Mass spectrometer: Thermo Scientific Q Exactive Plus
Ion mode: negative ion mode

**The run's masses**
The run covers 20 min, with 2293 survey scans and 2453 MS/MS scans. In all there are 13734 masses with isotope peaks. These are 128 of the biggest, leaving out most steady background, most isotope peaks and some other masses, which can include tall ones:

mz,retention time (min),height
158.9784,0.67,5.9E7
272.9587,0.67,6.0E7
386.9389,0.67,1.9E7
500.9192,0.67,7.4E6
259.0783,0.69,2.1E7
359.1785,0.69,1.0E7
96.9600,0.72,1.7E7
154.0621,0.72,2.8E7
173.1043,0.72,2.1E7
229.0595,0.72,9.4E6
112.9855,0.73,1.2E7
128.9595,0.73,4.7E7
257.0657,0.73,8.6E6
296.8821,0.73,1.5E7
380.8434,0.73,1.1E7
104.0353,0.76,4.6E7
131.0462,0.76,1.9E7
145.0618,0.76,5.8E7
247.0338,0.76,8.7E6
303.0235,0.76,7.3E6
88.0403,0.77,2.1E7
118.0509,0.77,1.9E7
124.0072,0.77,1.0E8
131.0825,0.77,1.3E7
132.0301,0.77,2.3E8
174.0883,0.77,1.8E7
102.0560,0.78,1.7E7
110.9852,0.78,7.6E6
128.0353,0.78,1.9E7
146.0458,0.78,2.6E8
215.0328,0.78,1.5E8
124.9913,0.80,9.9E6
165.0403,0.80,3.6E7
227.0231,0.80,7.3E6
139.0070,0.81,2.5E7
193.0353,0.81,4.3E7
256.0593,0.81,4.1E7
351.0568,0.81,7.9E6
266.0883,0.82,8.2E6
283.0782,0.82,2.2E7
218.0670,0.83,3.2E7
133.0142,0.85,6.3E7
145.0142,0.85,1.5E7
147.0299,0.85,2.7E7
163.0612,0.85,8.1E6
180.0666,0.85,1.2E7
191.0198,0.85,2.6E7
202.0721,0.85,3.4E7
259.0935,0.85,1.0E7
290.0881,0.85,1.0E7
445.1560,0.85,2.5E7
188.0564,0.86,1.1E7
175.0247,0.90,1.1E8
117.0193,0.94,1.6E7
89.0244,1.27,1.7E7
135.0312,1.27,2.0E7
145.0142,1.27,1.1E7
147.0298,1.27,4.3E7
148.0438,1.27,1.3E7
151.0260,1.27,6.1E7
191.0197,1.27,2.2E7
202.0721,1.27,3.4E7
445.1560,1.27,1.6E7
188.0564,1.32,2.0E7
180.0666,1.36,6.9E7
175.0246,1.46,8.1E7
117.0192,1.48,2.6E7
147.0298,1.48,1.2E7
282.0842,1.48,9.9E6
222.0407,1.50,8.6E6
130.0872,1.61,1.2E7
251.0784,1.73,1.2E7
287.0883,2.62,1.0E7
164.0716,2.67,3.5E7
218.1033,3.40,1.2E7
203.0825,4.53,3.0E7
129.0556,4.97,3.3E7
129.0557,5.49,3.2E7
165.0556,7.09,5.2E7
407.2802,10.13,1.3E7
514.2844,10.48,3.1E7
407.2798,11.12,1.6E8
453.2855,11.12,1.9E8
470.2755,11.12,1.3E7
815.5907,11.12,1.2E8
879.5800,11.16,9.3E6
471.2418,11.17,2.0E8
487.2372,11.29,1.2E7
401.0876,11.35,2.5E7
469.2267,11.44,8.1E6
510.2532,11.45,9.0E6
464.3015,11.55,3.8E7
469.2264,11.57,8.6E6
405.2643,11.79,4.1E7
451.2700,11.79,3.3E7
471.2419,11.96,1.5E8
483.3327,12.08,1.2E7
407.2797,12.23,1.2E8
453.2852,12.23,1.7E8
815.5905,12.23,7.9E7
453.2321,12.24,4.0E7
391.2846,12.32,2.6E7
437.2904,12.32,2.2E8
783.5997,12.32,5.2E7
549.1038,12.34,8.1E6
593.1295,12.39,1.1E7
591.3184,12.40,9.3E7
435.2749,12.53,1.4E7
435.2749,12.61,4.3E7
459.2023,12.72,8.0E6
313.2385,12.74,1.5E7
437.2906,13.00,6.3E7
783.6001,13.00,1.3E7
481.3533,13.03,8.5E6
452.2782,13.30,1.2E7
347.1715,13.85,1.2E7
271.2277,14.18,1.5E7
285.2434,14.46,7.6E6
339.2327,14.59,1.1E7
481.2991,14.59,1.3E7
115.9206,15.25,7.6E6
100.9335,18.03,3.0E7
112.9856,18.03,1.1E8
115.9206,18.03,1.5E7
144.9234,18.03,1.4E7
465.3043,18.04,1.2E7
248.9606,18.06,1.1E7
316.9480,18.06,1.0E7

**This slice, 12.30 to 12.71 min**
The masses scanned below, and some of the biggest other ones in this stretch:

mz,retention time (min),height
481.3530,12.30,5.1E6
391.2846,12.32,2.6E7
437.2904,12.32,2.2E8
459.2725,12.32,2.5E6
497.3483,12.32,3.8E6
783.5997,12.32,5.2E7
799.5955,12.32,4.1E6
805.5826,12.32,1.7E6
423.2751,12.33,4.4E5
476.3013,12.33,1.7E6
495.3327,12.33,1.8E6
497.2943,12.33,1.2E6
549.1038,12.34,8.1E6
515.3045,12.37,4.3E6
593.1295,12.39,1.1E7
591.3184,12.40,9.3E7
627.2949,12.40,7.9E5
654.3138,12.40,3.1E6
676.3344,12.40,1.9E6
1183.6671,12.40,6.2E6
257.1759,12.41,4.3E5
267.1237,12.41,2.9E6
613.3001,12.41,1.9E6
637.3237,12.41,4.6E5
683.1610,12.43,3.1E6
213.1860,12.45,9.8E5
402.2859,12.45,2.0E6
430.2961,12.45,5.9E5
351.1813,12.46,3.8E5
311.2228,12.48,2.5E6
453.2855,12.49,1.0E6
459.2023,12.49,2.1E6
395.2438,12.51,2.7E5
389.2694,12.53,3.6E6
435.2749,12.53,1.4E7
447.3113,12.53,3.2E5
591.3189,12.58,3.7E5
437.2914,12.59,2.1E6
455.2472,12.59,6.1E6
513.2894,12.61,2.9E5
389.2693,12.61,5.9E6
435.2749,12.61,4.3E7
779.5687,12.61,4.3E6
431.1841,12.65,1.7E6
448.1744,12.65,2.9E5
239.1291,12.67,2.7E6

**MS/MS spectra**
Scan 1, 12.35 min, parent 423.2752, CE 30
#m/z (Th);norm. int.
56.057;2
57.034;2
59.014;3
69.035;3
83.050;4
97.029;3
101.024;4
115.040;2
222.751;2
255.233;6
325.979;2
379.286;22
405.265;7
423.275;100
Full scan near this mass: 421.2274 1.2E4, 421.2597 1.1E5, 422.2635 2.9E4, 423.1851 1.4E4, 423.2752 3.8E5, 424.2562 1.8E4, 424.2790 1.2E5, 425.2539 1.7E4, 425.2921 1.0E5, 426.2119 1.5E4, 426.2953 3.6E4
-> The ion is C24H39O6-.
Peaks: 57.034: C3H5O-; 59.014: C2H3O2-; 69.035: C4H5O-; 83.050: C5H7O-; 97.029: C5H5O2-; 101.024: C4H5O3-; 115.040: C5H7O3-; 255.233: C16H31O2-; 379.286: C23H39O4- (loss of CO2); 405.265: C24H37O5- (loss of H2O); 423.275: precursor

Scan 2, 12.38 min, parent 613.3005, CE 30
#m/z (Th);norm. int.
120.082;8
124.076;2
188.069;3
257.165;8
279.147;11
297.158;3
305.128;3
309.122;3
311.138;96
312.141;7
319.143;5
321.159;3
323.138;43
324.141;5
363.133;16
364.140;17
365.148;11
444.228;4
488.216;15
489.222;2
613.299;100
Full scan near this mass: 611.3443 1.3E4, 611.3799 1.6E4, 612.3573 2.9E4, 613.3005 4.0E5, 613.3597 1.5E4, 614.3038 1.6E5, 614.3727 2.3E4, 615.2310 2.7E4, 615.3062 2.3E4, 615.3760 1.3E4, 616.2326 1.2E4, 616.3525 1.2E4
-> C33H42N4NaO6-; most likely C33H44N4O6 as [M+Na-2H]-. No structure assigned. Another ion of the same compound would help confirm this.
Peaks: 120.082: C8H10N-; 257.165: C16H21N2O-; 279.147: C16H20N2NaO-; 311.138: C16H20N2NaO3-; 319.143: C18H20N2NaO2-; 323.138: C17H20N2NaO3-; 363.133: C19H20N2NaO4-; 364.140: C19H21N2NaO4-•; 365.148: C19H22N2NaO4-; 444.228: C27H30N3O3-; 488.216: C26H31N3NaO5-; 613.299: precursor

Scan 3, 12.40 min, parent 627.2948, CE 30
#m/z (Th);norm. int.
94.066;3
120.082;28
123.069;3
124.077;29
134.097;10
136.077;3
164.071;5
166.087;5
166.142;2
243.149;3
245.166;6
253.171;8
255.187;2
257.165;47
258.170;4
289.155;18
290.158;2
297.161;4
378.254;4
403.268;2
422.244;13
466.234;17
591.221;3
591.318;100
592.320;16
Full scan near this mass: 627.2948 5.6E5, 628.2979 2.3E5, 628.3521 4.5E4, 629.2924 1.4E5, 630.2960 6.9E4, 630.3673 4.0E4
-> Elutes with scan 2, and together they fit one molecule, C33H44N4O6, as [M+Na-2H]- there and [M+Cl]- here. So this ion is probably C33H44ClN4O6-.
Structure candidates for C33H44N4O6 [M+Cl]-, most likely first: CCC1=C(C)C(Cc2[nH]c(Cc3[nH]c(C=C4NC(=O)C(C)C4CC)c(C)c3CCC(=O)O)c(CCC(=O)O)c2C)NC1=O, p=24%; CCC1=C(C)C(Cc2[nH]c(Cc3[nH]c(CC4NC(=O)C(CC)=C4C)c(C)c3CCC(=O)O)c(CCC(=O)O)c2C)NC1=O, p=4%; none of these, p=72%
Peaks: 120.082: C8H10N-; 124.077: C7H10NO-; 134.097: C9H12N-; 164.071: C9H10NO2-; 166.087: C9H12NO2-; 245.166: C15H21N2O-; 253.171: C17H21N2-; 257.165: C16H21N2O-; 289.155: C16H21N2O3-; 378.254: C24H32N3O-; 422.244: C25H32N3O3-; 466.234: C26H32N3O5-; 591.318: C33H43N4O6- (loss of HCl)

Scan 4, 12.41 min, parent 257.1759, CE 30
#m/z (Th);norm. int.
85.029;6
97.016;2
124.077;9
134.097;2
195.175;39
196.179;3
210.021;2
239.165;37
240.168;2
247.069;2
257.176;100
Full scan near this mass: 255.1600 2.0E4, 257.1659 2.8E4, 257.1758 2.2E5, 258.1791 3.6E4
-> The ion is C14H25O4-.
Peaks: 85.029: C4H5O2-; 195.175: C13H23O- (loss of CH2O3); 239.165: C14H23O3- (loss of H2O); 257.176: precursor

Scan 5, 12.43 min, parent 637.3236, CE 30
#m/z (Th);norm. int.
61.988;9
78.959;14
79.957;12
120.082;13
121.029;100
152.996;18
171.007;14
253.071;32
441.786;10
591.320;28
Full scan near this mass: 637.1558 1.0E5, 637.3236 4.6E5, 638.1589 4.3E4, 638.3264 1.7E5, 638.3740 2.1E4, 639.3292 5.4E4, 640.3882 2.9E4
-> Elutes with scan 2, and together they fit one molecule, C33H44N4O6, as [M+Na-2H]- there and [M+HCOO]- here. So this ion is probably C34H45N4O8-.
Peaks: 120.082: C8H10N-; 121.029: C7H5O2-; 253.071: C12H13O6-; 591.320: C33H43N4O6- (loss of CH2O2)

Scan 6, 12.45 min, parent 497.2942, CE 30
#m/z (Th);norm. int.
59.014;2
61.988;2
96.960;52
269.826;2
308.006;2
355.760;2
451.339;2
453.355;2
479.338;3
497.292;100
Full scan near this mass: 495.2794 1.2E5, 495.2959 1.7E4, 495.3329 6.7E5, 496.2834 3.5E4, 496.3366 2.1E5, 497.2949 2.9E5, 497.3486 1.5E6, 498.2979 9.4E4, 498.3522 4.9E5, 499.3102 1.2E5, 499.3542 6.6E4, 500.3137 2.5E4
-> C27H45O6S-; most likely C27H46O6S as [M-H]-. No structure assigned.
Structure candidates for C27H46O6S [M-H]-, most likely first: CC(C)CCCC(CO)C1CCC2C3CC=C4C(O)C(OS(=O)(=O)O)CCC4(C)C3CCC12C, p=7%; CC(C)CCCC(COS(=O)(=O)O)C1CCC2C3CC=C4C(O)C(O)CCC4(C)C3CCC12C, p=7%; CC(C)C(CCC(C)C1CCC2C3C(O)CC4CC(=O)CCC4(C)C3CCC12C)OS(=O)(=O)O (in silico), p=3%; none of these, p=83%
Peaks: 96.960: HO4S-; 497.292: precursor

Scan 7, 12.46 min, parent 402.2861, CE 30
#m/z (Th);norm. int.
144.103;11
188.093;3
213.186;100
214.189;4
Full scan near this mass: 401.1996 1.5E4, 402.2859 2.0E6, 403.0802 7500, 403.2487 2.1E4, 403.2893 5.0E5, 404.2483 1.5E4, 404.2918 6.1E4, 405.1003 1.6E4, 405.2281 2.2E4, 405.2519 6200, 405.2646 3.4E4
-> The ion is C21H40NO6-.
Peaks: 144.103: C7H14NO2-; 213.186: C13H25O2-

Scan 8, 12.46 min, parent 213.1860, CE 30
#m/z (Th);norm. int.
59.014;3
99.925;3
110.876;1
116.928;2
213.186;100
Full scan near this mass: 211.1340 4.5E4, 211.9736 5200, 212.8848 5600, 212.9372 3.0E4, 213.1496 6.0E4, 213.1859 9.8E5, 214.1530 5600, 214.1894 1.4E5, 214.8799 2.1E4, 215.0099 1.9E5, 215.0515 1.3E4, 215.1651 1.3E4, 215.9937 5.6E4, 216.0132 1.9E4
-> Appears at about the same time as scan 7, which has this ion among its fragments, so it may be a piece broken off in the ion source. Without that clue: C13H25O2-; most likely C13H26O2 as [M-H]-. No structure assigned.

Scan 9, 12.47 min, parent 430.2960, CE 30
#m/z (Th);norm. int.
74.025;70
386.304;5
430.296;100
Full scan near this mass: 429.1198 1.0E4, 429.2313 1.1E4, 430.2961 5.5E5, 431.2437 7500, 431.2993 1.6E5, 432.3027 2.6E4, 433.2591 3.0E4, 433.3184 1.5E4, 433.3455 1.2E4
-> C26H40NO4-; most likely C26H41NO4 as [M-H]-. No structure assigned.
Structure candidates for C26H41NO4 [M-H]-, most likely first: CC(CCC(=O)NCC(=O)O)C1CCC2C3CC=C4CC(O)CCC4(C)C3CCC12C, p=43%; CC(CCC(=O)NCC(=O)O)C1CCC2C3CCC4CC(=O)CCC4(C)C3CCC12C (in silico), p=9%; none of these, p=48%
Peaks: 74.025: C2H4NO2-; 430.296: precursor

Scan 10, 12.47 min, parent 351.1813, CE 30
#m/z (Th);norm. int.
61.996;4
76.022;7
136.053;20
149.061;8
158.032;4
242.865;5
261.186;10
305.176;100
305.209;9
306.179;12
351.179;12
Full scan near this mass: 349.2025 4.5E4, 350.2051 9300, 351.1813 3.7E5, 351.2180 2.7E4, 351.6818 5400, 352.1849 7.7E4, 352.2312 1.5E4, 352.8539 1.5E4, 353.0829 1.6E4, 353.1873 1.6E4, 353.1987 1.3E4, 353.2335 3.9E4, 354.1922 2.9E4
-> The ion is C19H27O6-.
Peaks: 136.053: C8H8O2-•; 149.061: C9H9O2-; 261.186: C17H25O2- (loss of C2H2O4); 305.176: C18H25O4- (loss of CH2O2); 351.179: precursor

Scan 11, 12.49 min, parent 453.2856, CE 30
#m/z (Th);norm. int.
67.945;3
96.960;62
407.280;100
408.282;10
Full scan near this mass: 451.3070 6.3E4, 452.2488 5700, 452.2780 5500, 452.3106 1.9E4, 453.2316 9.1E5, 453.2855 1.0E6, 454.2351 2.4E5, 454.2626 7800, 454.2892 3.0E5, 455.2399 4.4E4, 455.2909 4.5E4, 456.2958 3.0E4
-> The ion is C25H41O7-.
Peaks: 407.280: C24H39O5- (loss of CH2O2)

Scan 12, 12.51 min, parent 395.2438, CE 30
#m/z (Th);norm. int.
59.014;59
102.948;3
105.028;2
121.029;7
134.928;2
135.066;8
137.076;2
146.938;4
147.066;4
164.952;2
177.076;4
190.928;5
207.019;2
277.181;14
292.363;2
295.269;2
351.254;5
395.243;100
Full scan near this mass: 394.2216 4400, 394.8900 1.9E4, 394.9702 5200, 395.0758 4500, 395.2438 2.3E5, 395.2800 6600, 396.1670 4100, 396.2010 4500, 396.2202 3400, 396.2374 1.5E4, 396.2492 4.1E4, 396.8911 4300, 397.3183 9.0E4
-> Likely CC(C)(C)c1cc(CCC(=O)OCC(CO)(CO)CO)cc(C(C)(C)C)c1O (C22H36O6, [M-H]-).
Structure candidates for C22H36O6 [M-H]-, most likely first: CC(C)(C)c1cc(CCC(=O)OCC(CO)(CO)CO)cc(C(C)(C)C)c1O, p=71%; CCCCc1cc(CCC(=O)OCC(CO)(CO)CO)cc(CCCC)c1O, p=3%; none of these, p=26%
Peaks: 59.014: C2H3O2- acetate or sugar cross-ring ion; 121.029: C7H5O2-; 135.066: C5H11O4-; 147.066: C6H11O4-; 177.076: C7H13O5-; 277.181: C17H25O3-; 351.254: C21H35O4- (loss of CO2); 395.243: precursor

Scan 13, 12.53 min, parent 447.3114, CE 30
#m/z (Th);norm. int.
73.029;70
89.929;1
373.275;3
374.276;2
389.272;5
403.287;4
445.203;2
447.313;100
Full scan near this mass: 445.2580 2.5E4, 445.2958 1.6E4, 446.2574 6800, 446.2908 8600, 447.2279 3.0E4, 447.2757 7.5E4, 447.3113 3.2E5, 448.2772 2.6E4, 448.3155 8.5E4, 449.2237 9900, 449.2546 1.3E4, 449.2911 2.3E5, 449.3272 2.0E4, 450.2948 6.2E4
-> C27H43O5-; most likely C27H44O5 as [M-H]-. No structure assigned. Likely class: Steroids and steroid derivatives.
Structure candidates for C27H44O5 [M-H]-, most likely first: CC(CCC(O)C(C)C(=O)O)C1CCC2C3C(O)C=C4CC(O)CCC4(C)C3CCC12C, p=13%; CCC(=O)OC1CCC2(C)C(C1)CC(O)C1C2CCC2(C)C(C(C)CCC(=O)O)CCC12 (in silico), p=6%; none of these, p=81%
Peaks: 73.029: C3H5O2-; 373.275: C24H37O3- (loss of C3H6O2); 447.313: precursor

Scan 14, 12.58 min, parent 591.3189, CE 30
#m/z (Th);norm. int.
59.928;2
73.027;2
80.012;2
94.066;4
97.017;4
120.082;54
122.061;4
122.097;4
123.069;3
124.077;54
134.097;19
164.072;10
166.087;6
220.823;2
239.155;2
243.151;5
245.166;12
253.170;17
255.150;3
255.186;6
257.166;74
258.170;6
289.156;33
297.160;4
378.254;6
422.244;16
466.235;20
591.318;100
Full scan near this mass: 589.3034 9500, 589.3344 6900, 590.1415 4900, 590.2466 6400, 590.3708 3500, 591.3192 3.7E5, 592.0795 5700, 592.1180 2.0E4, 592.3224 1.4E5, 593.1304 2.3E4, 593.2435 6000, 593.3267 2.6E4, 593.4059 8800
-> C33H43N4O6-; most likely C33H44N4O6 as [M-H]-. No structure assigned.
Structure candidates for C33H44N4O6 [M-H]-, most likely first: Urobilinogen, CCC1=C(C)C(Cc2[nH]c(Cc3[nH]c(CC4NC(=O)C(C)=C4CC)c(C)c3CCC(=O)O)c(CCC(=O)O)c2C)NC1=O, p=43%; CCC1=C(C)C(Cc2[nH]c(Cc3[nH]c(CC4NC(=O)C(CC)=C4C)c(C)c3CCC(=O)O)c(CCC(=O)O)c2C)NC1=O, p=6%; none of these, p=51%
Peaks: 94.066: C6H8N-; 120.082: C8H10N-; 122.061: C7H8NO-; 122.097: C8H12N-; 124.077: C7H10NO-; 134.097: C9H12N-; 164.072: C9H10NO2-; 166.087: C9H12NO2-; 243.151: C15H19N2O-; 245.166: C15H21N2O-; 253.170: C17H21N2-; 255.150: C16H19N2O-; 255.186: C17H23N2-; 257.166: C16H21N2O-; 289.156: C16H21N2O3-; 297.160: C18H21N2O2-; 378.254: C24H32N3O-; 422.244: C25H32N3O3-; 466.235: C26H32N3O5-; 591.318: precursor

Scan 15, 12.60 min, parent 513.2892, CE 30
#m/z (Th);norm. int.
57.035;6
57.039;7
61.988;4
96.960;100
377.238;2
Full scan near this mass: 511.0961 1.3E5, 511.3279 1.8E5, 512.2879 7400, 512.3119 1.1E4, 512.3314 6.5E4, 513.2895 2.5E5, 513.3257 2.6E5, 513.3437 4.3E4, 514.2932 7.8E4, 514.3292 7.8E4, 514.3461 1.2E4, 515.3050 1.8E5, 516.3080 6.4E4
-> C27H45O7S-; most likely C27H46O7S as [M-H]-. No structure assigned.
Structure candidates for C27H46O7S [M-H]-, most likely first: eurysterol A sulfonic acid, CC(C)CCCC(C)C1CCC2C1(C)CCC1C23CC(O)C2(O)CC(OS(=O)(=O)O)CCC12CO3, p=9%; CC(C)CCCC(C)C1CCC2C3=CC(OS(=O)(=O)O)C4(O)CC(O)CCC4(C)C3(O)CCC21C, p=9%; CC(C)CC(O)CC(C)C1CCC2C3CC4OC45C(O)C(OS(=O)(=O)O)CCC5(C)C3CCC12C, p=5%; CC(CC=CC(C)C1CCC2C1(C)CCC1C3(C)CCC(O)CC3CC(O)C12O)COS(=O)(=O)O, p=4%; none of these, p=73%
Peaks: 57.035: C3H5O-; 96.960: HO4S-

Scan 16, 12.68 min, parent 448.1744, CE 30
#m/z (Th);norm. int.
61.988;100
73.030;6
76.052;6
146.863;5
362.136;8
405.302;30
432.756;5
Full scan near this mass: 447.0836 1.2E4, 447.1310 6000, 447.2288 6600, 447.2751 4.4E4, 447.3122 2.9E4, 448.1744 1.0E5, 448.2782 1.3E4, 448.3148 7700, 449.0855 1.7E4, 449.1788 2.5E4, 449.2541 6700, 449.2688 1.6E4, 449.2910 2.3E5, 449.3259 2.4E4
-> Formula candidates: C19H31NO9P- 0.78. Assuming C19H31NO9P-: assigned product ions: 362.136 C15H25NO7P-, 73.030 C3H5O2-.

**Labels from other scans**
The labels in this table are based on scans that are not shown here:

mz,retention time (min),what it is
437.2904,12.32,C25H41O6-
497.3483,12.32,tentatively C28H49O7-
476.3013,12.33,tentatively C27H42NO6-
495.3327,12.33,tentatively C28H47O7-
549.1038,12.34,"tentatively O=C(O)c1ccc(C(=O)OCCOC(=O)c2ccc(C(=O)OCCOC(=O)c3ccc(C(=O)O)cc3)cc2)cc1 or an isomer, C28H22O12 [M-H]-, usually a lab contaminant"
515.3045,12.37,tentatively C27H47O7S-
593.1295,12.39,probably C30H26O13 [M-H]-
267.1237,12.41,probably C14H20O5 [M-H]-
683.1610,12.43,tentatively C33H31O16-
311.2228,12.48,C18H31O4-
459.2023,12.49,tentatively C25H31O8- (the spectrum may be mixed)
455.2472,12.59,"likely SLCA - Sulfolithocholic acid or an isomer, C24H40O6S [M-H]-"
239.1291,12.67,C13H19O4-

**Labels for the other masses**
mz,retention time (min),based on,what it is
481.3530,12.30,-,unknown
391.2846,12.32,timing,probably [M-H]- of the molecule that gives 437.2904 (C24H40O4)
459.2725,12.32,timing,probably [M-H+HCOONa]- of the molecule that gives 437.2904 (C24H40O4)
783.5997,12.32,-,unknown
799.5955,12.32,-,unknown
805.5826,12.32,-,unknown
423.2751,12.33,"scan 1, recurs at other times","C24H39O6- (perhaps background, or a peak's tail)"
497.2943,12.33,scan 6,probably C27H46O6S [M-H]-
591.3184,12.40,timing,probably [M-H]- of the molecule that gives 613.3001 (C33H44N4O6)
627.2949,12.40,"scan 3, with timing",probably [M+Cl]- of the molecule that gives 613.3001 (C33H44N4O6)
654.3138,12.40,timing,probably [M+NO3]- of the molecule that gives 613.3001 (C33H44N4O6)
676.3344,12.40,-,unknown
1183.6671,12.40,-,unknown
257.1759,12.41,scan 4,C14H25O4-
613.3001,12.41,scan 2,probably C33H44N4O6 [M+Na-2H]-
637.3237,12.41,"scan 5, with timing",probably [M+HCOO]- of the molecule that gives 613.3001 (C33H44N4O6)
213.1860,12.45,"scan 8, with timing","C13H25O2-, probably an in-source fragment of the molecule that gives 402.2859 (C21H40NO6-)"
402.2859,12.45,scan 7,C21H40NO6-
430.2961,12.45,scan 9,probably C26H41NO4 [M-H]-
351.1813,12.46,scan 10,C19H27O6-
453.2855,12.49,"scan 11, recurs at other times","C25H41O7- (perhaps background, or a peak's tail)"
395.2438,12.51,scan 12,"likely CC(C)(C)c1cc(CCC(=O)OCC(CO)(CO)CO)cc(C(C)(C)C)c1O, C22H36O6 [M-H]-, usually a lab contaminant"
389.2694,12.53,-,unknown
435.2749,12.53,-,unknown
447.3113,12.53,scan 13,probably C27H44O5 [M-H]-
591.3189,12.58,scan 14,probably C33H44N4O6 [M-H]-
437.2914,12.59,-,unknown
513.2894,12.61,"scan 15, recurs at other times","probably C27H46O7S [M-H]- (perhaps background, or a peak's tail)"
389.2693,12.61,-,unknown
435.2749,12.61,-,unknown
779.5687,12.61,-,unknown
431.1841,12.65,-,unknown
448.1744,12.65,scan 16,unknown

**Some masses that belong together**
- At 12.32 min, 3 masses probably come from one molecule, C24H40O4: 437.2904 [M+HCOO]-, 391.2846 [M-H]- and 459.2725 [M-H+HCOONa]-.
- At 12.41 min, 5 masses probably come from one molecule, C33H44N4O6: 613.3001 [M+Na-2H]-, 591.3184 [M-H]-, 637.3237 [M+HCOO]-, 627.2949 [M+Cl]- and 654.3138 [M+NO3]-.